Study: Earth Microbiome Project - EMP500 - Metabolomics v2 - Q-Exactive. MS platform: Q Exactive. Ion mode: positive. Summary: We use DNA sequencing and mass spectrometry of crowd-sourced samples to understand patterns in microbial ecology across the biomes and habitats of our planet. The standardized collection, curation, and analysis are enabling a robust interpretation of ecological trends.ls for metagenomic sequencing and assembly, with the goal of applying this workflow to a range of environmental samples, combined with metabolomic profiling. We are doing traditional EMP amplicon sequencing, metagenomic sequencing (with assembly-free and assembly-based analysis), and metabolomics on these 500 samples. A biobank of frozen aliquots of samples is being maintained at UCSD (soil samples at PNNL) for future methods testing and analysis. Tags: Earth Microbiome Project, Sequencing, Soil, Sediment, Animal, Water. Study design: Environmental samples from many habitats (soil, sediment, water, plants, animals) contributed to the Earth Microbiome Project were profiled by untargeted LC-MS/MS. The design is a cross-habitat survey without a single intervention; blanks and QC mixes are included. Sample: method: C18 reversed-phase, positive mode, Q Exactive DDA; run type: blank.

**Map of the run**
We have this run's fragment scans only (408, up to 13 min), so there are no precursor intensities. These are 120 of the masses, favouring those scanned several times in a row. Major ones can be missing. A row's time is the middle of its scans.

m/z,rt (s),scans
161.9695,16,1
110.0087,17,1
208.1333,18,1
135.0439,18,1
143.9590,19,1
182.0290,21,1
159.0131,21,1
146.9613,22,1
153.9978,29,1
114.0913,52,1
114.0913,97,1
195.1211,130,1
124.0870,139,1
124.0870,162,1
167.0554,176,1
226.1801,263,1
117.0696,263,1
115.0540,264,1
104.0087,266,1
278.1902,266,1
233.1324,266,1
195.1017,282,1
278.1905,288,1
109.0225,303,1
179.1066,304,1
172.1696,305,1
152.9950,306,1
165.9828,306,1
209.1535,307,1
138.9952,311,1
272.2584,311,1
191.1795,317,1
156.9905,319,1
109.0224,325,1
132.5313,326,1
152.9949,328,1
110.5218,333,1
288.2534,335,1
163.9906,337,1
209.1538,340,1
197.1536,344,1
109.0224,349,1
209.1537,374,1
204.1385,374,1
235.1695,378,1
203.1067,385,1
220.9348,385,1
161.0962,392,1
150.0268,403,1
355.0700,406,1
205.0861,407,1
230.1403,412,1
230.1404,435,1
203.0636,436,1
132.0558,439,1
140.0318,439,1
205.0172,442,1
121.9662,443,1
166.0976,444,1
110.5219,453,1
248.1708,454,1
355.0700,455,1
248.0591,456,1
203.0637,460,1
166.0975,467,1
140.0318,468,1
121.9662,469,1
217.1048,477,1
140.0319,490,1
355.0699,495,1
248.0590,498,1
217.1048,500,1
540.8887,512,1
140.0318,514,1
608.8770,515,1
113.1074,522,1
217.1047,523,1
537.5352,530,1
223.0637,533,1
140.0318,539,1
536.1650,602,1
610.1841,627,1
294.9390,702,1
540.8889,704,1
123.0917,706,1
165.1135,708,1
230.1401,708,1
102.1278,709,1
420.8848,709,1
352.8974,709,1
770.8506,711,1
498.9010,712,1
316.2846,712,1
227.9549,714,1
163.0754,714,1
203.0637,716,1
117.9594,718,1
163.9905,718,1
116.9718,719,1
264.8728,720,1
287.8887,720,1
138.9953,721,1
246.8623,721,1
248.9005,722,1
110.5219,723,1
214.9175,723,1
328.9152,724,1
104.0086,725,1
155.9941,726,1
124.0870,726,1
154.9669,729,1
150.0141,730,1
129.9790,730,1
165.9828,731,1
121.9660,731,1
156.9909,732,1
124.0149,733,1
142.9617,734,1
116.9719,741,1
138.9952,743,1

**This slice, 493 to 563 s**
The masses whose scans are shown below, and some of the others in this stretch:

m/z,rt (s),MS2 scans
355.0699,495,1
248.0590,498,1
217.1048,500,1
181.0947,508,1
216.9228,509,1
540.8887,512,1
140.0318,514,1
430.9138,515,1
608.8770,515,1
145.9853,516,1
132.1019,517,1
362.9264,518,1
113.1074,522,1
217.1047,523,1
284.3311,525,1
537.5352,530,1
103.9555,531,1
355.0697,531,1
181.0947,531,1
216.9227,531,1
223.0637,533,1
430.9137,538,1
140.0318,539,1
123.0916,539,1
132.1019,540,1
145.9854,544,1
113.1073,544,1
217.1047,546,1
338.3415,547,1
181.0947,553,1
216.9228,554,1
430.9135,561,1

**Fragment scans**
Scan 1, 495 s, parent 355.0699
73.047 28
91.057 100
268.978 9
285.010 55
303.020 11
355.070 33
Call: Reads as siloxane background ion.

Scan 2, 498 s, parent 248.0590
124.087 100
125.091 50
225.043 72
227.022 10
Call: Reads as siloxane background ion.

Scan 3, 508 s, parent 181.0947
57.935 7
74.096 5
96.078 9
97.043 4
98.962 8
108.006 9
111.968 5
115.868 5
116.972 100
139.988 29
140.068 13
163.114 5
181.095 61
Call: Ion formula probably C7H14N2NaO2+. Some main peaks are unassigned, so the spectrum may be mixed.

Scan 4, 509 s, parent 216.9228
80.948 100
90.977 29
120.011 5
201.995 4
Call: Reads as inorganic or metal-containing ion.

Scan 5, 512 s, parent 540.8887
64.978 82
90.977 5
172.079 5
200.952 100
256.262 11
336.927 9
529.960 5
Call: Reads as inorganic or metal-containing ion.

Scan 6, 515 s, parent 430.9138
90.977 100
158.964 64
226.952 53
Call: Reads as salt cluster ion.

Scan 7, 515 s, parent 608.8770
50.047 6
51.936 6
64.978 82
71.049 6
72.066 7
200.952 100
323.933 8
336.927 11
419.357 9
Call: Reads as inorganic or metal-containing ion.

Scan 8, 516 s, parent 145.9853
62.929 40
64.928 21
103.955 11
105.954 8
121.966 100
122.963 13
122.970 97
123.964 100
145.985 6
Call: Reads as inorganic or metal-containing ion.

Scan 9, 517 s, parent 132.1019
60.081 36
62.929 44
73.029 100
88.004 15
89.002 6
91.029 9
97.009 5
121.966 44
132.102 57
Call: Ion C6H14NO2+, likely [M]+ of C6H14NO2; structure open. Likely class: Organonitrogen compounds.
Chance of each structure: 2-formyloxyethyl(trimethyl)azanium, C[N+](C)(C)CCOC=O as [M]+, p=26% | Beta-alanine betaine, C[N+](C)(C)CCC(=O)[O-] as [M+H]+, p=11% | none of these, p=63%
Peak formulas, by exact mass: m/z 60.081 C3H10N+ loss of C3H4O2 | m/z 73.029 C3H5O2+ loss of C3H9N | m/z 132.102 precursor

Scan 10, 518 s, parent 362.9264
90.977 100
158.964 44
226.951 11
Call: Reads as salt cluster ion.

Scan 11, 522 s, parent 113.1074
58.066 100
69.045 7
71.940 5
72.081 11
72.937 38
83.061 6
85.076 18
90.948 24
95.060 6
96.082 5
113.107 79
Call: Ion C6H13N2+, likely [M+H]+ of C6H12N2; structure open.
Peak formulas, by exact mass: m/z 58.066 C3H8N+ loss of C3H5N | m/z 69.045 C3H5N2+ loss of C3H8 | m/z 72.081 C4H10N+ loss of C2H3N | m/z 83.061 C4H7N2+ loss of C2H6 | m/z 85.076 C4H9N2+ loss of C2H4 | m/z 96.082 C6H10N+ loss of NH3 | m/z 113.107 precursor

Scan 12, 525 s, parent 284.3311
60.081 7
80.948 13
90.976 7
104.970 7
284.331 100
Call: Ion formula C19H42N+; adduct and structure open.

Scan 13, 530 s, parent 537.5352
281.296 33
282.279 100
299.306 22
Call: [M+H]+ of C34H68N2O2; probably N-[2-(hexadecanoylamino)ethyl]hexadecanamide, CCCCCCCCCCCCCCCC(=O)NCCNC(=O)CCCCCCCCCCCCCCC or a near isomer. Likely class: Fatty Acyls.
Peak formulas, by exact mass: m/z 281.296 C18H37N2+ | m/z 282.279 C18H36NO+ | m/z 299.306 C18H39N2O+

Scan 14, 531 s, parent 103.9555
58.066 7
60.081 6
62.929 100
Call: No formula scored well. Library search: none.

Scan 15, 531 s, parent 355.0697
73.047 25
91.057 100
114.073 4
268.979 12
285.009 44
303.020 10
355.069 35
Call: Reads as siloxane background ion.

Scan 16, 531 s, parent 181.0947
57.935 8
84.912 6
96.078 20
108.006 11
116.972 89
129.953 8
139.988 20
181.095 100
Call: Ion formula probably C7H14N2NaO2+.

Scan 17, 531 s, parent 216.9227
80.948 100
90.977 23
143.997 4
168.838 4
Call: Likely salt cluster ion: C2O2ClF3Na3+.

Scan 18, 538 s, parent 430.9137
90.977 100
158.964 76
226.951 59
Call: Reads as salt cluster ion.

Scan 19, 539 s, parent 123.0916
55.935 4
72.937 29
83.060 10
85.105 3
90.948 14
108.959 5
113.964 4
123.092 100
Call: Ion formula C7H11N2+; adduct and structure open. A better scan would help confirm this.

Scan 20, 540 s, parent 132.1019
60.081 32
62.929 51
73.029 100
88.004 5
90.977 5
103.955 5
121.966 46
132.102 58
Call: Ion C6H14NO2+, likely [M]+ of C6H14NO2; structure open. Likely class: Organonitrogen compounds.
Chance of each structure: 2-formyloxyethyl(trimethyl)azanium, C[N+](C)(C)CCOC=O as [M]+, p=26% | Beta-alanine betaine, C[N+](C)(C)CCC(=O)[O-] as [M+H]+, p=11% | none of these, p=63%
Peak formulas, by exact mass: m/z 60.081 C3H10N+ loss of C3H4O2 | m/z 73.029 C3H5O2+ loss of C3H9N | m/z 132.102 precursor

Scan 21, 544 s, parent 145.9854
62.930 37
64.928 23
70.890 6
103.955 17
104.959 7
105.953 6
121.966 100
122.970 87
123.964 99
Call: Reads as inorganic or metal-containing ion.

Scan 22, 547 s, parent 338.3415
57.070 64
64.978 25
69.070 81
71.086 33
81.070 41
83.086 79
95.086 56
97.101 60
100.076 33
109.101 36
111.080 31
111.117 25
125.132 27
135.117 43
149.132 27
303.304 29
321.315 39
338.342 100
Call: Ion formula C22H44NO+; adduct and structure open. A better scan would help confirm this.
Chance of each structure for C22H43NO [M+H]+: N-cyclohexylhexadecanamide, CCCCCCCCCCCCCCCC(=O)NC1CCCCC1, p=10% | none of these, p=90%
Peak formulas, by exact mass: m/z 57.070 C4H9+ | m/z 69.070 C5H9+ | m/z 71.086 C5H11+ | m/z 81.070 C6H9+ | m/z 83.086 C6H11+ | m/z 95.086 C7H11+ | m/z 97.101 C7H13+ | m/z 100.076 C5H10NO+ | m/z 109.101 C8H13+ | m/z 111.080 C7H11O+ | m/z 111.117 C8H15+ | m/z 125.132 C9H17+ | m/z 135.117 C10H15+ | m/z 149.132 C11H17+ | m/z 303.304 C22H39+ loss of H2O + NH3 | m/z 321.315 C22H41O+ loss of NH3 | m/z 338.342 precursor

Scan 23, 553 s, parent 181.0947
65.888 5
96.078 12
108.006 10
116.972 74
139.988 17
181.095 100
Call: Ion formula probably C7H14N2NaO2+.

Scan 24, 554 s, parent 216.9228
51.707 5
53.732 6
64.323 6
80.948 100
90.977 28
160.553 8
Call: Likely salt cluster ion: C2H2O4ClNa4+.

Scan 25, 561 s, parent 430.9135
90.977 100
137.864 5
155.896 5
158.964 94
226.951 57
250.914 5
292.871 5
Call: Reads as salt cluster ion.

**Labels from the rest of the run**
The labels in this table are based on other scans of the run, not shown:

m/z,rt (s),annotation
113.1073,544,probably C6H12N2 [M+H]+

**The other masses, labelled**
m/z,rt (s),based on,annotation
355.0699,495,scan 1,probably a siloxane background ion
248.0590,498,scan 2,probably a siloxane background ion
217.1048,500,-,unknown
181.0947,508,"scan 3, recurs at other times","tentatively C7H14N2NaO2+ (the spectrum may be mixed) (perhaps background, or a peak's tail)"
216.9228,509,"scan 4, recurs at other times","probably an inorganic or metal-containing ion (perhaps background, or a peak's tail)"
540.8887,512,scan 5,probably an inorganic or metal-containing ion
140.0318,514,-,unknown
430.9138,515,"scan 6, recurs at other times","probably a salt cluster ion (perhaps background, or a peak's tail)"
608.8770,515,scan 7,probably an inorganic or metal-containing ion
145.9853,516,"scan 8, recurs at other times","probably an inorganic or metal-containing ion (perhaps background, or a peak's tail)"
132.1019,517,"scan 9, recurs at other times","probably C6H14NO2 [M]+ (perhaps background, or a peak's tail)"
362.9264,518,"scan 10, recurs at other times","probably a salt cluster ion (perhaps background, or a peak's tail)"
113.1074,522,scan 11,probably C6H12N2 [M+H]+
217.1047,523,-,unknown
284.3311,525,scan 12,probably C19H42N+
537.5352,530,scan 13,"likely N-[2-(hexadecanoylamino)ethyl]hexadecanamide or an isomer, C34H68N2O2 [M+H]+, usually a lab contaminant"
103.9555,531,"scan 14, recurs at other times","unknown (perhaps background, or a peak's tail)"
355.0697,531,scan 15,probably a siloxane background ion
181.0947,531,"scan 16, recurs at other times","tentatively C7H14N2NaO2+ (perhaps background, or a peak's tail)"
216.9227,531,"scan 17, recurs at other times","probably a salt cluster ion (perhaps background, or a peak's tail)"
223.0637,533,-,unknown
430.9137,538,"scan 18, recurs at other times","probably a salt cluster ion (perhaps background, or a peak's tail)"
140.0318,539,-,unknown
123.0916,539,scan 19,probably C7H11N2+
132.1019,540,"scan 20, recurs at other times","probably C6H14NO2 [M]+ (perhaps background, or a peak's tail)"
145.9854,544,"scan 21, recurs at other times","probably an inorganic or metal-containing ion (perhaps background, or a peak's tail)"
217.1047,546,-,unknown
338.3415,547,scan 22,probably C22H44NO+
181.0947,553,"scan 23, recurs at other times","tentatively C7H14N2NaO2+ (perhaps background, or a peak's tail)"
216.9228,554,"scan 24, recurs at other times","probably a salt cluster ion (perhaps background, or a peak's tail)"
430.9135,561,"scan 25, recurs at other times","probably a salt cluster ion (perhaps background, or a peak's tail)"